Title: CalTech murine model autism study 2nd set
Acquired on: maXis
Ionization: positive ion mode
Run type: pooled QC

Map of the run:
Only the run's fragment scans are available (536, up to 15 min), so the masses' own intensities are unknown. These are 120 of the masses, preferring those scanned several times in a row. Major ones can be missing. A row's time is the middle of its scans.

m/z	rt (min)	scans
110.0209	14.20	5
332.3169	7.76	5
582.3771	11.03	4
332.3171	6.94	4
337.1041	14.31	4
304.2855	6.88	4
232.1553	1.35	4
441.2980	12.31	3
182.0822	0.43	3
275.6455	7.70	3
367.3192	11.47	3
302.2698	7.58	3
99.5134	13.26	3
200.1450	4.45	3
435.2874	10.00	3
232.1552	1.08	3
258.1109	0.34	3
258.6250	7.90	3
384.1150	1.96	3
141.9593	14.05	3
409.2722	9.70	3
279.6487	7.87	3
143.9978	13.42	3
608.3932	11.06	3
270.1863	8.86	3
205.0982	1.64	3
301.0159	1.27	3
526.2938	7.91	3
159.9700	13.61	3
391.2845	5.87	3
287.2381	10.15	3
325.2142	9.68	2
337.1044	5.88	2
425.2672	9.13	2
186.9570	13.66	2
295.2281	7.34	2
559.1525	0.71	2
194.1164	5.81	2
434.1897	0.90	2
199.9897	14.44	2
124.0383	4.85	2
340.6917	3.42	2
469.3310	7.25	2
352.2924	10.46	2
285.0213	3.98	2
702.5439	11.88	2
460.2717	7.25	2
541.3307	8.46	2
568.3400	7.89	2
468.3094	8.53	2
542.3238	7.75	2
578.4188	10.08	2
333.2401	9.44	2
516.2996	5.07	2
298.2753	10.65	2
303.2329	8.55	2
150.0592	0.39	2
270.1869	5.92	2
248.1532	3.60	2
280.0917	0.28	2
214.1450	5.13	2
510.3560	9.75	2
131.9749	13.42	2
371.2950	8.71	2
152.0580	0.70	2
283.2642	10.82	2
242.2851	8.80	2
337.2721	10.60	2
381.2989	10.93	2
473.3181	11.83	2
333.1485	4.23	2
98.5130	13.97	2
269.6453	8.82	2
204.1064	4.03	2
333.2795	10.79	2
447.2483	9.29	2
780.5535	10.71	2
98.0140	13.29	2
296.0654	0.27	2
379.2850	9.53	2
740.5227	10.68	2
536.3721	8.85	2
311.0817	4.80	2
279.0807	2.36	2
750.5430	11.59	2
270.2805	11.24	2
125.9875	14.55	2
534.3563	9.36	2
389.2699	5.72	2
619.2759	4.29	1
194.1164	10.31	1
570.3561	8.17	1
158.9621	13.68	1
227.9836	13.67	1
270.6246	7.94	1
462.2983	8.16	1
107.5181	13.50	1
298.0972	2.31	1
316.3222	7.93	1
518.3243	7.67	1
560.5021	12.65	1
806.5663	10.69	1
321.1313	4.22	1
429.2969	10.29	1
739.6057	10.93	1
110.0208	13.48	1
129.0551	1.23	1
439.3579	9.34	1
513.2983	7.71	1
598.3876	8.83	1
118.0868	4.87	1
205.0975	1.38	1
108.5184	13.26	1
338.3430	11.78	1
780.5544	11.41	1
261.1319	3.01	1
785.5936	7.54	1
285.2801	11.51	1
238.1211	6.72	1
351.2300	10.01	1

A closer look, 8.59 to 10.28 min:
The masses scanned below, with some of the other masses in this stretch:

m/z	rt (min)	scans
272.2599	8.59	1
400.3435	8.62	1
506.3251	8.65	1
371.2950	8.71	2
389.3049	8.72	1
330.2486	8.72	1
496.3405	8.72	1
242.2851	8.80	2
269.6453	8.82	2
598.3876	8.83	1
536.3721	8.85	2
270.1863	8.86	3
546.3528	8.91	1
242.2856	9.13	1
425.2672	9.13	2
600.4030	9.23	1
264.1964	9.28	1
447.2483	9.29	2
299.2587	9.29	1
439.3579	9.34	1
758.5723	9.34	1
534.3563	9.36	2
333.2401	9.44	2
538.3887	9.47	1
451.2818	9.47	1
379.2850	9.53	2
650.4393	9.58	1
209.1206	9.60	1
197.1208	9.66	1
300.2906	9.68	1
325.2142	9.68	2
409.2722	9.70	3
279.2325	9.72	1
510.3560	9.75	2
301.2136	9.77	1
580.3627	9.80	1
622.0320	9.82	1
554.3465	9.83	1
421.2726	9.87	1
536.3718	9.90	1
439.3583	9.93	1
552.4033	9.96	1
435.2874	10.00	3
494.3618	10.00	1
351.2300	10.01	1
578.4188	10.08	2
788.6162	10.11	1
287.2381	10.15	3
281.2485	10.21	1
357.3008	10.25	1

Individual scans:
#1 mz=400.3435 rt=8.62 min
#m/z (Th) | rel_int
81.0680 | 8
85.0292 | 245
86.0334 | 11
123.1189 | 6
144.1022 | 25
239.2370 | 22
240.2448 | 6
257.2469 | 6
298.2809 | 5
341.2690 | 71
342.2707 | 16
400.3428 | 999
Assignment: [M+H]+ of CAR 16:0, C23H45NO4 (rule-based lipid annotation). Branching and the place of the chain on the backbone are not determined.
Peak formulas, by exact mass:
  400.3428 C23H46NO4+ (precursor)
  341.2690 C20H37O4+ (loss of C3H9N)
  239.2370 C16H31O+ (loss of C7H15NO3)
  144.1022 C7H14NO2+
  85.0292 C4H5O2+

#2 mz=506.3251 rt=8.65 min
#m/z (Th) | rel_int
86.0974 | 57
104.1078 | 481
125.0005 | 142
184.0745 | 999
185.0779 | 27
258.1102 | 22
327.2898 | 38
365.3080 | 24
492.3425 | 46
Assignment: lysophosphatidylcholine; LPC 17:2; C25H48NO7P; [M+H]+.
Peak formulas, by exact mass:
  184.0745 C5H15NO4P+
  125.0005 C2H6O4P+
  104.1078 C5H14NO+
  86.0974 C5H12N+

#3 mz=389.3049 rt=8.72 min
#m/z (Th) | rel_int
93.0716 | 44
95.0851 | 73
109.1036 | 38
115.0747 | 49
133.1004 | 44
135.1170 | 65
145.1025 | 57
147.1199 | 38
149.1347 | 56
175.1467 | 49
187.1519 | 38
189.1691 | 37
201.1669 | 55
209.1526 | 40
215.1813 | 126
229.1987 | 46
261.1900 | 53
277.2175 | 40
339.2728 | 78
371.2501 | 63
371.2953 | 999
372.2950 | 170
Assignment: Losses from the precursor: H2O to 371.2953. Candidate ion formulas, none certain: C25H41O3+ 0.90. Assuming C25H41O3+: fragments: 371.2953 C25H39O2+, 215.1813 C16H23+, 145.1025 C11H13+, 135.1170 C10H15+, 95.0851 C7H11+.

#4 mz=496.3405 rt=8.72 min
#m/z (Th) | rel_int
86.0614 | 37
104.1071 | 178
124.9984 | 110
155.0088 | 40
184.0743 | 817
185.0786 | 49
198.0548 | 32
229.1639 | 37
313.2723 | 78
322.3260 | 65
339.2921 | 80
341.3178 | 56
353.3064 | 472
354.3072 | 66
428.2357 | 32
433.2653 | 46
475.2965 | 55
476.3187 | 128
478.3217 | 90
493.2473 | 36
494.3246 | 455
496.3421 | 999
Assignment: LPC 16:0, C24H50NO7P, [M+H]+; lysophosphatidylcholine by its class-specific fragments.
Peak formulas, by exact mass:
  496.3421 C24H51NO7P+ (precursor)
  353.3064 C22H41O3+
  339.2921 C21H39O3+
  184.0743 C5H15NO4P+
  104.1071 C5H14NO+
  86.0614 C4H8NO+

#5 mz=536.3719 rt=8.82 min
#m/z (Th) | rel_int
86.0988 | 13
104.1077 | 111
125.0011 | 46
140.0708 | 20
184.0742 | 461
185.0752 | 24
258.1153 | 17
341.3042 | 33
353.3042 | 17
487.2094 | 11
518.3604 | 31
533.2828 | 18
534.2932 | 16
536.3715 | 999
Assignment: [M+H]+ of LPC 19:1, C27H54NO7P (rule-based lipid annotation). The chain is known only by its carbons and double bonds.
Peak formulas, by exact mass:
  536.3715 C27H55NO7P+ (precursor)
  518.3604 C27H53NO6P+ (loss of H2O)
  184.0742 C5H15NO4P+
  140.0708 C7H10NO2+
  125.0011 C2H6O4P+
  104.1077 C5H14NO+

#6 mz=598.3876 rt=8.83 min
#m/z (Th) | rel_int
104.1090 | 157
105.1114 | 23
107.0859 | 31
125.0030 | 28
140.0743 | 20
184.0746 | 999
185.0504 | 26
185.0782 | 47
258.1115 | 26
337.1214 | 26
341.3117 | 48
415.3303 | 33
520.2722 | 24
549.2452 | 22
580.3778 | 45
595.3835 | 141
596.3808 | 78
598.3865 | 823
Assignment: Lipid: LPC 24:5 (C32H56NO7P, [M+H]+).
Peak formulas, by exact mass:
  580.3778 C32H55NO6P+ (loss of H2O)
  184.0746 C5H15NO4P+

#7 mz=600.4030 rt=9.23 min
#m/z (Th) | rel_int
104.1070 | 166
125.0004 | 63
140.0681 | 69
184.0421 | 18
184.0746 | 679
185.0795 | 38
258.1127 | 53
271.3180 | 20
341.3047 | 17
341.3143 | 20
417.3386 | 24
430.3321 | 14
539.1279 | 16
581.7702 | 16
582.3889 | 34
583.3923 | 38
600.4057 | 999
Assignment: Level 3: LPC 24:4 | C32H58NO7P | [M+H]+. The chain is known only by its carbons and double bonds.
Peak formulas, by exact mass:
  600.4057 C32H59NO7P+ (precursor)
  258.1127 C15H16NO3+
  184.0746 C5H15NO4P+
  125.0004 C2H6O4P+
  104.1070 C5H14NO+

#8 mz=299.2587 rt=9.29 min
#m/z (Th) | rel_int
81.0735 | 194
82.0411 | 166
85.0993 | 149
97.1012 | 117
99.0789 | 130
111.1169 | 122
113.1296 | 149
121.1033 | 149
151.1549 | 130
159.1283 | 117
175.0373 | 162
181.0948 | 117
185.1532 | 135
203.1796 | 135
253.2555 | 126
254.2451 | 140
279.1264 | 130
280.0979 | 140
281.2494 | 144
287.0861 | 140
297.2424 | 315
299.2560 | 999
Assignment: Losses from the precursor: H2O to 281.2494. Fragments with one fitting formula: 111.1169 C8H15+, 97.1012 C7H13+.

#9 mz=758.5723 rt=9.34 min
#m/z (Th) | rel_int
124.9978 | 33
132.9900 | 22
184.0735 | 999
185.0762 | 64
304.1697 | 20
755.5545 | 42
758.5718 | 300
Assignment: [M+H]+ of PC 34:2, C42H80NO8P (rule-based lipid annotation).
Peak formulas, by exact mass:
  758.5718 C42H81NO8P+ (precursor)
  184.0735 C5H15NO4P+

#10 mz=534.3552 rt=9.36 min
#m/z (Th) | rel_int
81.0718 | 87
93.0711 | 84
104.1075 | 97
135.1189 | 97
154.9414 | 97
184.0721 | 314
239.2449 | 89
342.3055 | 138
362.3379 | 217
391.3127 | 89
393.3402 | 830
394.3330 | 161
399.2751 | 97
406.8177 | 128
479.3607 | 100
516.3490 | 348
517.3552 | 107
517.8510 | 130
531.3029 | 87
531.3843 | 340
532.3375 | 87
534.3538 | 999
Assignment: Level 4: C27H53NO7P+.
Peak formulas, by exact mass:
  534.3538 C27H53NO7P+ (precursor)
  516.3490 C27H51NO6P+ (loss of H2O)
  394.3330 C24H44NO3+ (loss of C3H9O4P)
  393.3402 C25H45O3+ (loss of C2H8NO4P)
  104.1075 C5H14NO+
  93.0711 C7H9+

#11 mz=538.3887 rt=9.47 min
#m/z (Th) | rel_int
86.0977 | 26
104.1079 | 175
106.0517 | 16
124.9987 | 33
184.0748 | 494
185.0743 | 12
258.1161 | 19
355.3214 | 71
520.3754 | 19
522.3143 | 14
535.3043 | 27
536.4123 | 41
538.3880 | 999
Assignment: lysophosphatidylcholine; LPC 19:0; C27H56NO7P; [M+H]+.
Peak formulas, by exact mass:
  538.3880 C27H57NO7P+ (precursor)
  355.3214 C22H43O3+ (loss of C5H14NO4P)
  184.0748 C5H15NO4P+
  104.1079 C5H14NO+
  86.0977 C5H12N+

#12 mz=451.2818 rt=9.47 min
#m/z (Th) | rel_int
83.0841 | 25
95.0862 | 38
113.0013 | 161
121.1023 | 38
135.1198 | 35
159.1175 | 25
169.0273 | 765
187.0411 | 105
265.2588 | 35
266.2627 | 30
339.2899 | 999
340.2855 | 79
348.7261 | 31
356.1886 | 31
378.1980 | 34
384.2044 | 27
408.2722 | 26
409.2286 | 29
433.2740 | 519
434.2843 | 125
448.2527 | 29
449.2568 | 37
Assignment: Tentatively CCCCCCCCC=CCCCCCCCC(=O)OC(CO)COP(=O)(O)OC or a related isomer (C22H43O7P, [M+H]+). Estimated probability 0.51. Class: Glycerophospholipids.
Peak formulas, by exact mass:
  433.2740 C22H42O6P+ (loss of H2O)
  339.2899 C21H39O3+ (loss of CH5O4P)
  169.0273 C4H10O5P+
  113.0013 CH6O4P+

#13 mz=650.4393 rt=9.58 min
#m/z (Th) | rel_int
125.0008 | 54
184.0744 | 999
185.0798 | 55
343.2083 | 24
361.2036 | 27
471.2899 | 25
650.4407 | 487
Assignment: Composition C33H65NO9P+; not identified further. Estimated probability 1.00. Class: Glycerophospholipids.
Peak formulas, by exact mass:
  650.4407 C33H65NO9P+ (precursor)
  184.0744 C5H15NO4P+
  125.0008 C2H6O4P+

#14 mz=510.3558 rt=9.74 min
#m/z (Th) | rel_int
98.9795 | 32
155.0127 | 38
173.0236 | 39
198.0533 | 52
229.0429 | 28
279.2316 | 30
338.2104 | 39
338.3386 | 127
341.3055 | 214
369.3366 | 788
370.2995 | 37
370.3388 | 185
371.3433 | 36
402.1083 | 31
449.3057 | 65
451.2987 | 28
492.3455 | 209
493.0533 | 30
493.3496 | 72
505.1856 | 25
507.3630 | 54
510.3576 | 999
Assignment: Lipid: LPE 20:0 (C25H52NO7P, [M+H]+).
Peak formulas, by exact mass:
  510.3576 C25H53NO7P+ (precursor)
  492.3455 C25H51NO6P+ (loss of H2O)
  449.3057 C23H46O6P+ (loss of C2H7NO)
  369.3366 C23H45O3+ (loss of C2H8NO4P)
  341.3055 C21H41O3+ (loss of C4H12NO4P)
  338.2104 C15H33NO5P+ (loss of C10H20O2)
  198.0533 C5H13NO5P+

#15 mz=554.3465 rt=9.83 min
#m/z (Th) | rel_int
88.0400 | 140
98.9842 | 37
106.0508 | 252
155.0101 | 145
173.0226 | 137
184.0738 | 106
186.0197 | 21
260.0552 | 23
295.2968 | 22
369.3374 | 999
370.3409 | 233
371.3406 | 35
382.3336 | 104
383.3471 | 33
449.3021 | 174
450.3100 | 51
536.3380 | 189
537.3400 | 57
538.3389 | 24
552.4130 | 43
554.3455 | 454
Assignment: [M+H]+ of LPS 20:0, C26H52NO9P. Estimated probability 0.92.
Peak formulas, by exact mass:
  554.3455 C26H53NO9P+ (precursor)
  536.3380 C26H51NO8P+ (loss of H2O)
  382.3336 C23H44NO3+ (loss of C3H9O6P)
  369.3374 C23H45O3+ (loss of C3H8NO6P)
  184.0738 C5H15NO4P+
  173.0226 C3H10O6P+
  155.0101 C3H8O5P+
  106.0508 C3H8NO3+
  88.0400 C3H6NO2+

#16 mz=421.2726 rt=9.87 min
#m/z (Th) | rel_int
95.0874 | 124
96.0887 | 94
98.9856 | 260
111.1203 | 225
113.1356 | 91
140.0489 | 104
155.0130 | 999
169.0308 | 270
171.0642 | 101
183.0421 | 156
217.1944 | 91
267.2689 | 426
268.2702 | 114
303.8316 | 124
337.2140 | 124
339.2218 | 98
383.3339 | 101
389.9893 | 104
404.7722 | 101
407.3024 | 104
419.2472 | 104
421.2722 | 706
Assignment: Best ion formula, uncertain: C21H42O6P+.

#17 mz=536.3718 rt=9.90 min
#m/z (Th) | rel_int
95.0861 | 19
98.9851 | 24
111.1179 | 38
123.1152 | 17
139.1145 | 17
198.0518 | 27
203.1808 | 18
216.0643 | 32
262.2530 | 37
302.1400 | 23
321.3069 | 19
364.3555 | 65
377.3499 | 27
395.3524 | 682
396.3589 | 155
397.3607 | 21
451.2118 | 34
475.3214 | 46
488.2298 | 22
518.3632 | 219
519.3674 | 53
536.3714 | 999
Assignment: lysophosphatidylethanolamine; LPE 22:1; C27H54NO7P; [M+H]+.
Peak formulas, by exact mass:
  536.3714 C27H55NO7P+ (precursor)
  518.3632 C27H53NO6P+ (loss of H2O)
  475.3214 C25H48O6P+ (loss of C2H7NO)
  395.3524 C25H47O3+ (loss of C2H8NO4P)
  262.2530 C18H32N+
  216.0643 C5H15NO6P+
  111.1179 C8H15+

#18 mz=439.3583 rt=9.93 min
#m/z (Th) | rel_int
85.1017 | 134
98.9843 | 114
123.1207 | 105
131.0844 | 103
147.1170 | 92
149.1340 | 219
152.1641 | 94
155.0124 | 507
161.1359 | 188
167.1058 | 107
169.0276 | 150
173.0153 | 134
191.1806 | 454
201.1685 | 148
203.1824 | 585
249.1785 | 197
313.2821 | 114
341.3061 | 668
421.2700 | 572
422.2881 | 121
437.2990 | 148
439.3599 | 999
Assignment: Best ion formula, uncertain: C30H47O2+. Much of the strong signal is not assigned to this ion.

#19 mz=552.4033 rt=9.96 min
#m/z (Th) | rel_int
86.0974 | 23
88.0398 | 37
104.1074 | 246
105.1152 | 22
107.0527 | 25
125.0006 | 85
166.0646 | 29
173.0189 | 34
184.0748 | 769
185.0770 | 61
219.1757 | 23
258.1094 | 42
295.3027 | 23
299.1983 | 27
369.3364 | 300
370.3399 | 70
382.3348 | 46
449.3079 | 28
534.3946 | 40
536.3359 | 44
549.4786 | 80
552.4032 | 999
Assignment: Fragments are those of a lysophosphatidylcholine. Mass fits LPC 20:0, C28H58NO7P, as [M+H]+.
Peak formulas, by exact mass:
  552.4032 C28H59NO7P+ (precursor)
  534.3946 C28H57NO6P+ (loss of H2O)
  382.3348 C23H44NO3+
  369.3364 C23H45O3+ (loss of C5H14NO4P)
  184.0748 C5H15NO4P+
  125.0006 C2H6O4P+
  104.1074 C5H14NO+
  88.0398 C3H6NO2+

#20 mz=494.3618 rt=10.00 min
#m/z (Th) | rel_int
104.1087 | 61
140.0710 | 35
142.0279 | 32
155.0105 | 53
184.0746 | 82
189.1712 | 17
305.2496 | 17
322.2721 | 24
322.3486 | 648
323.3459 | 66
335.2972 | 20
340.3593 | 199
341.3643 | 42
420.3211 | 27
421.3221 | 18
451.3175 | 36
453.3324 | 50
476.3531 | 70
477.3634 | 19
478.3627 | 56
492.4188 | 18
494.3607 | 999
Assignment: C25H52NO6P, [M+H]+: LPE O-20:1 or an isomer (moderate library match). Class: ether lysophosphatidylethanolamine.
Peak formulas, by exact mass:
  494.3607 C25H53NO6P+ (precursor)
  476.3531 C25H51NO5P+ (loss of H2O)
  340.3593 C22H46NO+ (loss of C3H7O5P)
  322.3486 C22H44N+ (loss of C3H9O6P)
  155.0105 C3H8O5P+

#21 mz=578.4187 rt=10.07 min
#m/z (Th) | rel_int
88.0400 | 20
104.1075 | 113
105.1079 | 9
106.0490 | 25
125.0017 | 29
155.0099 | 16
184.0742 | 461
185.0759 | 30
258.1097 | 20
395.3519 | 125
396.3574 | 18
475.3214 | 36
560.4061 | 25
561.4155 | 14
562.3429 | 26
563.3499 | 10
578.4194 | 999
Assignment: Fragments are those of a lysophosphatidylcholine. Mass fits LPC 22:1, C30H60NO7P, as [M+H]+. Double-bond position and branching are not determined.
Peak formulas, by exact mass:
  578.4194 C30H61NO7P+ (precursor)
  475.3214 C25H48O6P+ (loss of C5H13NO)
  395.3519 C25H47O3+ (loss of C5H14NO4P)
  184.0742 C5H15NO4P+
  104.1075 C5H14NO+
  88.0400 C3H6NO2+

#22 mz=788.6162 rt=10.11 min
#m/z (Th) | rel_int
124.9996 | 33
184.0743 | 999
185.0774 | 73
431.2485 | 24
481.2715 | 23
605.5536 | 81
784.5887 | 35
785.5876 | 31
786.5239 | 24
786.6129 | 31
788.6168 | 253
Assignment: [M+H]+ of PC 36:1, C44H86NO8P (rule-based lipid annotation).
Peak formulas, by exact mass:
  788.6168 C44H87NO8P+ (precursor)
  605.5536 C39H73O4+ (loss of C5H14NO4P)
  184.0743 C5H15NO4P+

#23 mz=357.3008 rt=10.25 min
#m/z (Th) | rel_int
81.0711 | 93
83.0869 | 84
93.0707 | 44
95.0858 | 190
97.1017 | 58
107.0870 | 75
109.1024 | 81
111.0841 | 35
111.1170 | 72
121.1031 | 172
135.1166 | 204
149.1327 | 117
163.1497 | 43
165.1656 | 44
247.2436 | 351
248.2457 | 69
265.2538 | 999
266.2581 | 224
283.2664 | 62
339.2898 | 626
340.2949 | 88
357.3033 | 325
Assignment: Lipid MG 18:1 (C21H40O4, [M+H]+), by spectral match. Compound class: monoacylglycerol.
Peak formulas, by exact mass:
  357.3033 C21H41O4+ (precursor)
  339.2898 C21H39O3+ (loss of H2O)
  265.2538 C18H33O+ (loss of C3H8O3)
  247.2436 C18H31+
  163.1497 C12H19+
  149.1327 C11H17+
  135.1166 C10H15+
  111.1170 C8H15+
  109.1024 C8H13+
  107.0870 C8H11+
  97.1017 C7H13+
  95.0858 C7H11+
  93.0707 C7H9+
  83.0869 C6H11+
  81.0711 C6H9+

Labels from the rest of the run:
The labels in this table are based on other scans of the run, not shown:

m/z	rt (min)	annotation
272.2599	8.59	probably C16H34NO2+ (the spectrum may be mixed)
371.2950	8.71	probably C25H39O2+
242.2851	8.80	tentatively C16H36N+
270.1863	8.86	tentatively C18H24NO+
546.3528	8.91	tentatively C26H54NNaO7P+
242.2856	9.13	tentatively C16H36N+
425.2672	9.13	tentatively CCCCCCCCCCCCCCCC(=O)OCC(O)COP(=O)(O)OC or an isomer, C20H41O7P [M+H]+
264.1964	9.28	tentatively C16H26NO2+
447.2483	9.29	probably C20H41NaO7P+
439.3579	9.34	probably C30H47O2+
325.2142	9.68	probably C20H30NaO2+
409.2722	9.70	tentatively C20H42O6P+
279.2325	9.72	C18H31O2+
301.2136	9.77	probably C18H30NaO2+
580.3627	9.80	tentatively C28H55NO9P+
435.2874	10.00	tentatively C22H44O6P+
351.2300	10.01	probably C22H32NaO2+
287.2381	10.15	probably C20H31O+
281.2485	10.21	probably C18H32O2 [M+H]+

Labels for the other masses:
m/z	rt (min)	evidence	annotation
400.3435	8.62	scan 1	CAR 16:0, C23H45NO4 [M+H]+
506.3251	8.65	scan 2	LPC 17:2, C25H48NO7P [M+H]+
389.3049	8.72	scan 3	no label
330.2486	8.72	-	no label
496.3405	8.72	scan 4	LPC 16:0, C24H50NO7P [M+H]+
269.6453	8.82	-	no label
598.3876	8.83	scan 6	LPC 24:5, C32H56NO7P [M+H]+
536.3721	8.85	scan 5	LPC 19:1, C27H54NO7P [M+H]+
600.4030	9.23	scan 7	LPC 24:4, C32H58NO7P [M+H]+
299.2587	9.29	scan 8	no label
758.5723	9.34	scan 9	PC 34:2, C42H80NO8P [M+H]+
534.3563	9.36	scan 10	C27H53NO7P+
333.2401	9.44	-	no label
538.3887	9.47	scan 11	LPC 19:0, C27H56NO7P [M+H]+
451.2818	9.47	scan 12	tentatively CCCCCCCCC=CCCCCCCCC(=O)OC(CO)COP(=O)(O)OC or an isomer, C22H43O7P [M+H]+
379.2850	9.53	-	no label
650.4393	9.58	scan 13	C33H65NO9P+
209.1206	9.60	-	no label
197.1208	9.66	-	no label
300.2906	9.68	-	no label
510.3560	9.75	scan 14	LPE 20:0, C25H52NO7P [M+H]+
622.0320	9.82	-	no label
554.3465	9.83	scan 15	LPS 20:0, C26H52NO9P [M+H]+
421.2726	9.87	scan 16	tentatively C21H42O6P+
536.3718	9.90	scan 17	LPE 22:1, C27H54NO7P [M+H]+
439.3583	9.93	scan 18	tentatively C30H47O2+ (the spectrum may be mixed)
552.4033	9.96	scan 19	LPC 20:0, C28H58NO7P [M+H]+
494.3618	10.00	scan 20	tentatively LPE O-20:1 or an isomer, C25H52NO6P [M+H]+
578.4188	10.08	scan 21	LPC 22:1, C30H60NO7P [M+H]+
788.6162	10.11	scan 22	PC 36:1, C44H86NO8P [M+H]+
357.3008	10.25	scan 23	putatively MG 18:1, C21H40O4 [M+H]+